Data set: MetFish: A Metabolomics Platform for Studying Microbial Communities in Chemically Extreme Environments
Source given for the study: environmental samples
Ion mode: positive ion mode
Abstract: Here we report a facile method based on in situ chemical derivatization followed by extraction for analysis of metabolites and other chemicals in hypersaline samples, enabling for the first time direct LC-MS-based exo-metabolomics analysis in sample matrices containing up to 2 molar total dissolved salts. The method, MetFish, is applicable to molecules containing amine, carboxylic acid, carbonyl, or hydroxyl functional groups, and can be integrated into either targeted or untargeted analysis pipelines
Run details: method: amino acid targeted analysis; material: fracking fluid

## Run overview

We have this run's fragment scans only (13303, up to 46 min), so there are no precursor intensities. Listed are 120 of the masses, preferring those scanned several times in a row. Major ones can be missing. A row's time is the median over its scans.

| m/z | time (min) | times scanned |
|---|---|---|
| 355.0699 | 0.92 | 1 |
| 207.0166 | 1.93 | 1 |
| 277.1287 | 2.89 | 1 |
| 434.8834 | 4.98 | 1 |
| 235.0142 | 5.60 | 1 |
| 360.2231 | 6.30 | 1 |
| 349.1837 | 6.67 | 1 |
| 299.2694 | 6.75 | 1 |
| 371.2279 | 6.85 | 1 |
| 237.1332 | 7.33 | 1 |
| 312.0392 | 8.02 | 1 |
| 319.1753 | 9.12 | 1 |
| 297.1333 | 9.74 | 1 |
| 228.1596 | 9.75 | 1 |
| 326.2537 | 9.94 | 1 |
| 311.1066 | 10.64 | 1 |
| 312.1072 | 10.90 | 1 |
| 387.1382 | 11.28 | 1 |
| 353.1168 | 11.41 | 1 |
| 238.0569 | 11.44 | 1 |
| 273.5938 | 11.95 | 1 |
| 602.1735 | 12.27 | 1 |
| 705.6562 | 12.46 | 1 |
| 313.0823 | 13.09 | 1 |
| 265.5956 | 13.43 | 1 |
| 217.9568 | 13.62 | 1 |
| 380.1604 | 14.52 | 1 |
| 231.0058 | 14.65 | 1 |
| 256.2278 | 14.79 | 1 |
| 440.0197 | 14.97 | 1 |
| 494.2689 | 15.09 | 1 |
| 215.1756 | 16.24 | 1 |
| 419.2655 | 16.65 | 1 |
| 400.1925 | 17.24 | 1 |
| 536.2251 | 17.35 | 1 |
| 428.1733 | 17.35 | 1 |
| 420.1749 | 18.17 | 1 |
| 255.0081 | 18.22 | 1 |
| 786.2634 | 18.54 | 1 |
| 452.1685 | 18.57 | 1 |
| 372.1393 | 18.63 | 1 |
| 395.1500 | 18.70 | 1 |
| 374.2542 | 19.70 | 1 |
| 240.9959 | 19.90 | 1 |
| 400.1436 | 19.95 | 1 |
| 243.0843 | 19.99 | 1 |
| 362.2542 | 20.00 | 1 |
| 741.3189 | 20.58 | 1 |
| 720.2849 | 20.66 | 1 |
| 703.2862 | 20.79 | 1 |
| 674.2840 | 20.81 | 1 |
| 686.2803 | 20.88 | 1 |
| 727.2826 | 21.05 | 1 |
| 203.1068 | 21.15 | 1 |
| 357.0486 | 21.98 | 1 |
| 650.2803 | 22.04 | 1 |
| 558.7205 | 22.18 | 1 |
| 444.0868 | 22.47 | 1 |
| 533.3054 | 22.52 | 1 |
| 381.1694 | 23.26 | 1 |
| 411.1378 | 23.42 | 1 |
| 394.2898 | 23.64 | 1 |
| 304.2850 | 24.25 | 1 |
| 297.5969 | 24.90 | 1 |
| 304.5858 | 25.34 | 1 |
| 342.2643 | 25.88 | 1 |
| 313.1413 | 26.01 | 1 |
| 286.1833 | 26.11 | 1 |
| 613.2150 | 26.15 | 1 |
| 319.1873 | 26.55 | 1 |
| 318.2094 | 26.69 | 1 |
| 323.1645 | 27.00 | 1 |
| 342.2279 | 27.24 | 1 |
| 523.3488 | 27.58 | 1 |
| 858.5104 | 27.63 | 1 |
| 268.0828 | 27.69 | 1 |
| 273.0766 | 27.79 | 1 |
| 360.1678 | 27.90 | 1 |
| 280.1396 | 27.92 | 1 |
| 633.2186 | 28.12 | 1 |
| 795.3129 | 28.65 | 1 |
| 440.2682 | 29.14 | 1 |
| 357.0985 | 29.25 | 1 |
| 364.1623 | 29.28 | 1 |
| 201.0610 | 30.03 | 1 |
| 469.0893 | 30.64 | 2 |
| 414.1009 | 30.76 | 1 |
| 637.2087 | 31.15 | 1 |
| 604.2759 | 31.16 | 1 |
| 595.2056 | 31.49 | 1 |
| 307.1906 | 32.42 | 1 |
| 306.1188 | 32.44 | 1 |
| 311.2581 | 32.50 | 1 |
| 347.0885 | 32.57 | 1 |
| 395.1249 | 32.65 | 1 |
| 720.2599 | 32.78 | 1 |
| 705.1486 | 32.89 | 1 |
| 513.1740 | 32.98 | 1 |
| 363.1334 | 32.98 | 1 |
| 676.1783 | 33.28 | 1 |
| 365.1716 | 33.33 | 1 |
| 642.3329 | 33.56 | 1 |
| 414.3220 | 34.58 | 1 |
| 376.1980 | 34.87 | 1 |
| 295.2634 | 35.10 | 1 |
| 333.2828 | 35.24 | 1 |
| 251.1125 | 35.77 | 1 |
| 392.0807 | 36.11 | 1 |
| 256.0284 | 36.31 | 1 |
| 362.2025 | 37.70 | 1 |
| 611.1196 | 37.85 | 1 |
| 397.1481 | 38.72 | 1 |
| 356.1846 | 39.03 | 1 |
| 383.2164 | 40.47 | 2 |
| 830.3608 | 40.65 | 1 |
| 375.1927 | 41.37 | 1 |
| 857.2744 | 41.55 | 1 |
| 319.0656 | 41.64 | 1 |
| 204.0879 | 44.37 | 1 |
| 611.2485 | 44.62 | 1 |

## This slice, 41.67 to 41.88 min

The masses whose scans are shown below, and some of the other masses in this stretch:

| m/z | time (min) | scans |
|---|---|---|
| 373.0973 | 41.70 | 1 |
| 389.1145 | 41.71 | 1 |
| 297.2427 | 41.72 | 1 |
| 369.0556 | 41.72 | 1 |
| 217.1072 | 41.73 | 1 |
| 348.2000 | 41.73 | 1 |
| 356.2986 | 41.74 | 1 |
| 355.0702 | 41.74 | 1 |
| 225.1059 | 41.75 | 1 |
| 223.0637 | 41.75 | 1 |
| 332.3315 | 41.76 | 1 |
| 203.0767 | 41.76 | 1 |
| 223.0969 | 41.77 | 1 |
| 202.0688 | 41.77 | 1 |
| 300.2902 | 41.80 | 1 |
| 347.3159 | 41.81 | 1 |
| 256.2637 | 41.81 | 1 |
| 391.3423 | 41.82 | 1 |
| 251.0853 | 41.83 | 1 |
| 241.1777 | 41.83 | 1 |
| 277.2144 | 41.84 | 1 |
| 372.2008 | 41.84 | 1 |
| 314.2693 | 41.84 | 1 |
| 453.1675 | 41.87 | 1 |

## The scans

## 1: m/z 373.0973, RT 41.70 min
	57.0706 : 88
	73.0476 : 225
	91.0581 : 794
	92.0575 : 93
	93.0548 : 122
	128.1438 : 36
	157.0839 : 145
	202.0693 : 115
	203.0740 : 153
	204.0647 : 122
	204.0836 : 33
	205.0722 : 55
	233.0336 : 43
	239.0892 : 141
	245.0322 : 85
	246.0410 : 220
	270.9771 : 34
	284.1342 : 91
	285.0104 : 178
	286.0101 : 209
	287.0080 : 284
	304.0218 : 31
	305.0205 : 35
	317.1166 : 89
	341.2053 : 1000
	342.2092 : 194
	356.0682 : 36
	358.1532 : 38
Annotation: Small ions: 93.0548 C3H9O3+, 57.0706 C4H9+.

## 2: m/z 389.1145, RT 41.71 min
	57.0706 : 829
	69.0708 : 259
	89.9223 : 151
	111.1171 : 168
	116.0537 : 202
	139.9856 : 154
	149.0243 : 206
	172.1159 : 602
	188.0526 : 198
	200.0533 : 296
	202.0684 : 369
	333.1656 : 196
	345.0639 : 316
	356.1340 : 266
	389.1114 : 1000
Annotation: Small ions: 111.1171 C8H15+, 69.0708 C5H9+, 57.0706 C4H9+.

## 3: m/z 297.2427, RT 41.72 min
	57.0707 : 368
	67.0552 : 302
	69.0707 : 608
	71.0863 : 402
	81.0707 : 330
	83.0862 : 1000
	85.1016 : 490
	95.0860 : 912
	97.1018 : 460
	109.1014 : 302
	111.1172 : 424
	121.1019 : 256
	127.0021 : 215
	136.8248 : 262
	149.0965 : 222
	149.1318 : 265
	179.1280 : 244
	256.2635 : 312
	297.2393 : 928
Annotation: Tentative formulas, best first: C18H33O3+, score 0.90. Assuming C18H33O3+: assigned ions: 149.0965 C10H13O+, 121.1019 C9H13+, 111.1172 C8H15+, 109.1014 C8H13+, 97.1018 C7H13+, 95.0860 C7H11+, 85.1016 C6H13+, 83.0862 C6H11+, 81.0707 C6H9+, 71.0863 C5H11+, 69.0707 C5H9+, 67.0552 C5H7+, 57.0707 C4H9+. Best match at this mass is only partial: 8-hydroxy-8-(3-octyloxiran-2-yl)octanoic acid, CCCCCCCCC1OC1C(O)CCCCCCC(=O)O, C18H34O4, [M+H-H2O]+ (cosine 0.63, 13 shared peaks).

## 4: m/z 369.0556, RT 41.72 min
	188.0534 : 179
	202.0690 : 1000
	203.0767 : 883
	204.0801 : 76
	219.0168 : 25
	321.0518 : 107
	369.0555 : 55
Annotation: Likely formula C19H16N2S3 ([M+H]+, ion C19H17N2S3+).
Peak formulas, by exact mass:
m/z 188.0534 C11H10NS+
m/z 202.0690 C12H12NS+
m/z 203.0767 C12H13NS+•
m/z 321.0518 C18H13N2S2+
m/z 369.0555 C19H17N2S3+ (precursor)

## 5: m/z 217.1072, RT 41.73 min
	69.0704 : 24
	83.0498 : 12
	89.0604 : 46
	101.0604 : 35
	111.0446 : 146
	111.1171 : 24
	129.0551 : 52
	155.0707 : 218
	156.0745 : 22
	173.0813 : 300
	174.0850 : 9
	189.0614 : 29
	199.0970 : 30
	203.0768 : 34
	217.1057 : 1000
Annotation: Tentative formulas, best first: C10H17O5+, score 0.84. Top candidate: [M+H]+ of C10H16O5. Assuming C10H17O5+: assigned ions: 199.0970 C10H15O4+, 173.0813 C8H13O4+, 155.0707 C8H11O3+, 129.0551 C6H9O3+, 111.1171 C8H15+, 111.0446 C6H7O2+, 101.0604 C5H9O2+, 89.0604 C4H9O2+, 69.0704 C5H9+.

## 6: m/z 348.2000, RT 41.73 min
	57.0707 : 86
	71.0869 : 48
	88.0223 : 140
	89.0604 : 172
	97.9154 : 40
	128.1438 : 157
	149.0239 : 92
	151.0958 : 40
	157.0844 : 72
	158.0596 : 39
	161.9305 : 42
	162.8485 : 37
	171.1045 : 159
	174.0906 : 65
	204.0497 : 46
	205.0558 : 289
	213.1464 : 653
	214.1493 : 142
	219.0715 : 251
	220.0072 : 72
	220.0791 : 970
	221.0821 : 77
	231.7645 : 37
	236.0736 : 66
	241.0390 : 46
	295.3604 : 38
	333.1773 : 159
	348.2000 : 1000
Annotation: Small ions: 128.1438 C8H18N+, 89.0604 C4H9O2+, 57.0707 C4H9+.

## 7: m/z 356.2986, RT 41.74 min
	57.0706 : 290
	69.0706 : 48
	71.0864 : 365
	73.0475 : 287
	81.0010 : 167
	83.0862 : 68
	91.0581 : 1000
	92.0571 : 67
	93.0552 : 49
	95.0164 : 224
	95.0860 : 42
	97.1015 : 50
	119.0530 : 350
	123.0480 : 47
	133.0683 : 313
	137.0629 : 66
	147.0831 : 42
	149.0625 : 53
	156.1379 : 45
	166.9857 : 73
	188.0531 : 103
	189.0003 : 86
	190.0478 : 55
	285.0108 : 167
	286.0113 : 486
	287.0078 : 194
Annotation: Small ions: 83.0862 C6H11+, 71.0864 C5H11+, 57.0706 C4H9+.

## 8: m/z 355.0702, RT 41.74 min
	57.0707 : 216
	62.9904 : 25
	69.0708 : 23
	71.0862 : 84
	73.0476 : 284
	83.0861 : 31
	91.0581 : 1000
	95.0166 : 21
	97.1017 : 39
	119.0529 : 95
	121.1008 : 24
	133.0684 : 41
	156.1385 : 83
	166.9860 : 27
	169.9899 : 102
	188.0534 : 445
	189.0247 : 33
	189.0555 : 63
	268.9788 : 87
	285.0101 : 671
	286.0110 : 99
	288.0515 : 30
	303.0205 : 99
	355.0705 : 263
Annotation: Reads as siloxane background ion.

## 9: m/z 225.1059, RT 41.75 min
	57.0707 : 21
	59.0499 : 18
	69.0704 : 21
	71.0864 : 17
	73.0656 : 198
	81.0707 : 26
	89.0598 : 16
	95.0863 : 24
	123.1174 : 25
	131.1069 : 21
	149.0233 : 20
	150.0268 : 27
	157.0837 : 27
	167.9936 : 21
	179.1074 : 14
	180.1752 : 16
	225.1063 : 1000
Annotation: Small ions: 123.1174 C9H15+, 95.0863 C7H11+, 81.0707 C6H9+, 73.0656 C4H9O+, 71.0864 C5H11+, 69.0704 C5H9+, 59.0499 C3H7O+, 57.0707 C4H9+. Tentative formulas, best first: C11H17N2OS+, score 0.20.

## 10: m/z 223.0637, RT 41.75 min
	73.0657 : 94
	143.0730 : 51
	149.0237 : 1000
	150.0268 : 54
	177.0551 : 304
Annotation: Reads as calcium adduct ion (CaC10H15O3+).

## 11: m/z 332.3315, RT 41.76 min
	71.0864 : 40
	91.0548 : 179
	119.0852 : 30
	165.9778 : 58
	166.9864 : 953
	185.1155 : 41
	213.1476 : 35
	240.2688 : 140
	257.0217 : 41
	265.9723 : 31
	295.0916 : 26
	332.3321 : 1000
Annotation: The ion is C23H42N+.

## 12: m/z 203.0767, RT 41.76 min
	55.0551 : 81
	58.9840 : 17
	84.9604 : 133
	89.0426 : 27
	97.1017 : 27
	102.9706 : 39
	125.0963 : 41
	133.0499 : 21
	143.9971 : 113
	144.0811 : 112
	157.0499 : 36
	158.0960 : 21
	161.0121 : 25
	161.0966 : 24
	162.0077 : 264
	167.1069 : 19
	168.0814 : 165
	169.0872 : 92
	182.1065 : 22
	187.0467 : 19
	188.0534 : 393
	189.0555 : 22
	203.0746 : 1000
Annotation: Small ions: 169.0872 C9H13O3+, 144.0811 C10H10N+.

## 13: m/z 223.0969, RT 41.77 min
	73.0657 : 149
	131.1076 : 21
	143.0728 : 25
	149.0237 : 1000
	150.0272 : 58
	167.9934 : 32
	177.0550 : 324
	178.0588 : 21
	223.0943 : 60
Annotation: Likely Diethyl phthalate, CCOC(=O)c1ccccc1C(=O)OCC (C12H14O4, [M+H]+).
Peak formulas, by exact mass:
m/z 73.0657 C4H9O+
m/z 149.0237 C8H5O3+
m/z 177.0550 C10H9O3+
Candidates for C12H14O4 [M+H]+, with the chance of each:
Diethyl phthalate, CCOC(=O)c1ccccc1C(=O)OCC 83%
other 17%

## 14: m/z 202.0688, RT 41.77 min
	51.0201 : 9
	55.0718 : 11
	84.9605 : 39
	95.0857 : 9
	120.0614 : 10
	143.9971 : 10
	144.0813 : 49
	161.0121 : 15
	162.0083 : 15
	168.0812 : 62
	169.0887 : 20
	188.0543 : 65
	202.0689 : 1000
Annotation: Ion formula probably C12H12NS+.
Peak formulas, by exact mass:
m/z 144.0813 C10H10N+
m/z 168.0812 C12H10N+
m/z 169.0887 C12H11N+•
m/z 188.0543 C11H10NS+
m/z 202.0689 C12H12NS+ (precursor)
Candidates, with the chance of each:
N-naphthalen-1-ylethanethioamide, CC(=S)Nc1cccc2ccccc12 as [M+H]+ 25%
3-methyl-2,3-dihydro-[1,3]thiazolo[2,3-a]isoquinolin-4-ium, CC1CSc2c3ccccc3cc[n+]21 as [M]+ 7%
3-(5-cyclopropylthiophen-2-yl)pyridine, c1cncc(-c2ccc(C3CC3)s2)c1 as [M+H]+ 3%
other 65%

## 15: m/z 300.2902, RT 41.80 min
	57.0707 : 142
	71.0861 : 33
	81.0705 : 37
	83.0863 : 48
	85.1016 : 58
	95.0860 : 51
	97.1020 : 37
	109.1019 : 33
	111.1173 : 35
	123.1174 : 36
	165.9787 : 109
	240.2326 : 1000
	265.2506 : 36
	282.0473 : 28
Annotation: The ion is C18H38NO2+.
Peak formulas, by exact mass:
m/z 57.0707 C4H9+
m/z 83.0863 C6H11+
m/z 85.1016 C6H13+
m/z 95.0860 C7H11+
m/z 240.2326 C15H30NO+

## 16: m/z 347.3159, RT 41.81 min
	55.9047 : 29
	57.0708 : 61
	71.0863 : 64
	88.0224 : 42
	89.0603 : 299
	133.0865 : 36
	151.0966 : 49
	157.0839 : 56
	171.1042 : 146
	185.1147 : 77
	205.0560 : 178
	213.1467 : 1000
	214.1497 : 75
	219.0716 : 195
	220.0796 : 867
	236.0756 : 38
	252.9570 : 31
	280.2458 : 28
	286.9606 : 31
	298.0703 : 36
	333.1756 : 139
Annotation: Ion formula probably C20H43O4+. This spectrum alone may not be enough to confirm it. Much of the strong signal is not assigned to this ion.

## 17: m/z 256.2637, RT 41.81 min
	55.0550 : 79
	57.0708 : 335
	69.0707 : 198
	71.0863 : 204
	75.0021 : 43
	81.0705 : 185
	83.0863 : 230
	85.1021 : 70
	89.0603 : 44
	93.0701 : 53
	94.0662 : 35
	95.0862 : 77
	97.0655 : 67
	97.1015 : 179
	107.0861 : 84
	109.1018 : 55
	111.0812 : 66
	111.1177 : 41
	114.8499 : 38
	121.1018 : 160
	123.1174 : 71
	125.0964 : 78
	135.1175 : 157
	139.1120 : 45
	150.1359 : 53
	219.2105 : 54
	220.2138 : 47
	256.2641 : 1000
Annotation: The ion is C16H34NO+.
Peak formulas, by exact mass:
m/z 55.0550 C4H7+
m/z 57.0708 C4H9+
m/z 69.0707 C5H9+
m/z 71.0863 C5H11+
m/z 81.0705 C6H9+
m/z 83.0863 C6H11+
m/z 85.1021 C6H13+
m/z 93.0701 C7H9+
m/z 95.0862 C7H11+
m/z 97.0655 C6H9O+
m/z 97.1015 C7H13+
m/z 107.0861 C8H11+
m/z 109.1018 C8H13+
m/z 111.0812 C7H11O+
m/z 111.1177 C8H15+
m/z 121.1018 C9H13+
m/z 123.1174 C9H15+
m/z 125.0964 C8H13O+
m/z 135.1175 C10H15+
m/z 139.1120 C9H15O+
m/z 256.2641 C16H34NO+ (precursor)

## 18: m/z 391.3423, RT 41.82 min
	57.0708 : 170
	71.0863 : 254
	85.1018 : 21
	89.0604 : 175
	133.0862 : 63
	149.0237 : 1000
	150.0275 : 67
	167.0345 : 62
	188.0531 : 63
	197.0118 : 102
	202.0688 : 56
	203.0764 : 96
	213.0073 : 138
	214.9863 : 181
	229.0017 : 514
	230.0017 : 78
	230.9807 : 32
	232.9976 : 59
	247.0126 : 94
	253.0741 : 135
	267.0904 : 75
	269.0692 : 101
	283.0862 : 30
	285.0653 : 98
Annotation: Likely formula C22H46O5 ([M+H]+, ion C22H47O5+).

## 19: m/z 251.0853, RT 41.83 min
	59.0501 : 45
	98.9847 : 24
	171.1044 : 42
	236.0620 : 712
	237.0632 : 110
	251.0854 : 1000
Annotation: Dansylamide, CN(C)c1cccc2c(S(N)(=O)=O)cccc12 or a close isomer (C12H14N2O2S, [M+H]+).
Peak formulas, by exact mass:
m/z 59.0501 C3H7O+
m/z 236.0620 C11H12N2O2S+•
m/z 251.0854 C12H15N2O2S+ (precursor)
Candidates for C12H14N2O2S [M+H]+, with the chance of each:
Dansylamide, CN(C)c1cccc2c(S(N)(=O)=O)cccc12 48%
other 52%

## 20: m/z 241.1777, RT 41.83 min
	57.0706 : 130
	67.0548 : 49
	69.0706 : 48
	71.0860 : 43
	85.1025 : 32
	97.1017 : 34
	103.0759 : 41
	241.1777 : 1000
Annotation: Small ions: 103.0759 C5H11O2+, 71.0860 C5H11+, 57.0706 C4H9+. Tentative formulas, best first: C12H26NaO3+, score 0.13.

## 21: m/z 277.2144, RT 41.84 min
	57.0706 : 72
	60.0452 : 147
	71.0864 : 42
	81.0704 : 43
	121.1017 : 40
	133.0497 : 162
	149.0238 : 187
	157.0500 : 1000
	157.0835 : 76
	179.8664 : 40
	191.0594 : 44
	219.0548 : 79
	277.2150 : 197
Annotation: The ion is C16H30NaO2+. This ion alone may not settle the call. Much of the strong signal is not assigned to this ion.

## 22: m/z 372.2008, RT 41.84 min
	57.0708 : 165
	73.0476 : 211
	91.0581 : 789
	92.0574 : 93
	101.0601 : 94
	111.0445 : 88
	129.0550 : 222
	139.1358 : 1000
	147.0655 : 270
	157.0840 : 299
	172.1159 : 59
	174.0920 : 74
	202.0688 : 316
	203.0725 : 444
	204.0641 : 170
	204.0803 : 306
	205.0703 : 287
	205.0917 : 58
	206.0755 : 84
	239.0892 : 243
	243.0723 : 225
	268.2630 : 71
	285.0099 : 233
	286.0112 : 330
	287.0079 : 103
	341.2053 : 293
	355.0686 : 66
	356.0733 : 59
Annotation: Small ions: 111.0445 C6H7O2+, 101.0601 C5H9O2+, 57.0708 C4H9+.

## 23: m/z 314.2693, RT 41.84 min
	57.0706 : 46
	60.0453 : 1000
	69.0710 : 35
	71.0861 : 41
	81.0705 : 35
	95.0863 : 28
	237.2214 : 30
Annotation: Likely formula C18H35NO3 ([M+H]+, ion C18H36NO3+).
Peak formulas, by exact mass:
m/z 57.0706 C4H9+
m/z 60.0453 C2H6NO+
m/z 71.0861 C5H11+
Candidates for C18H35NO3 [M+H]+, with the chance of each:
Prosopinine, CCC(=O)CCCCCCCCCC1CCC(O)C(CO)N1 9%
12-[5-hydroxy-6-(hydroxymethyl)piperidin-2-yl]dodecan-2-one, CC(=O)CCCCCCCCCCC1CCC(O)C(CO)N1 7%
12-[5-hydroxy-6-(hydroxymethyl)piperidin-2-yl]dodecan-6-one, CCCCCC(=O)CCCCCCC1CCC(O)C(CO)N1 5%
other 79%

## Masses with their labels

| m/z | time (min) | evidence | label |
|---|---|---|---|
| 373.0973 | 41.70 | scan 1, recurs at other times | unlabelled (perhaps background, or a peak's tail) |
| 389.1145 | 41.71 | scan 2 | unlabelled |
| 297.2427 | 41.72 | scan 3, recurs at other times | unlabelled (perhaps background, or a peak's tail) |
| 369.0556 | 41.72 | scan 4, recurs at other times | probably C19H16N2S3 [M+H]+ (perhaps background, or a peak's tail) |
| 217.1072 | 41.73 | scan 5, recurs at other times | unlabelled (perhaps background, or a peak's tail) |
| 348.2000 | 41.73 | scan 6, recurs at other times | unlabelled (perhaps background, or a peak's tail) |
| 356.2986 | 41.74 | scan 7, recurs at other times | unlabelled (perhaps background, or a peak's tail) |
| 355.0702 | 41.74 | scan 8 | probably a siloxane background ion |
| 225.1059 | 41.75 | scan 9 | unlabelled |
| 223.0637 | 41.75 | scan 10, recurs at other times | probably a calcium adduct ion (perhaps background, or a peak's tail) |
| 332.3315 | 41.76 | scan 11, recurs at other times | probably C23H42N+ (perhaps background, or a peak's tail) |
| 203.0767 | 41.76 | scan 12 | unlabelled |
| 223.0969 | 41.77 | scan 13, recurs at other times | likely Diethyl phthalate, C12H14O4 [M+H]+, usually a lab contaminant (perhaps background, or a peak's tail) |
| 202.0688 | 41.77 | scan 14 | tentatively C12H12NS+ |
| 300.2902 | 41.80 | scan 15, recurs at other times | C18H38NO2+ (perhaps background, or a peak's tail) |
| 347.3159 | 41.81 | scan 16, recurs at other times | tentatively C20H43O4+ (the spectrum may be mixed) (perhaps background, or a peak's tail) |
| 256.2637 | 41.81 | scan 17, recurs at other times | C16H34NO+ (perhaps background, or a peak's tail) |
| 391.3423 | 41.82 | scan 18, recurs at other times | probably C22H46O5 [M+H]+ (perhaps background, or a peak's tail) |
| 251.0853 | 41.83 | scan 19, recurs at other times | Dansylamide or an isomer, C12H14N2O2S [M+H]+ (perhaps background, or a peak's tail) |
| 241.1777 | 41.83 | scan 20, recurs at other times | unlabelled (perhaps background, or a peak's tail) |
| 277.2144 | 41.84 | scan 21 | probably C16H30NaO2+ (the spectrum may be mixed) |
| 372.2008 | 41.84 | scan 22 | unlabelled |
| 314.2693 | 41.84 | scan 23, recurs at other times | probably C18H35NO3 [M+H]+ (perhaps background, or a peak's tail) |
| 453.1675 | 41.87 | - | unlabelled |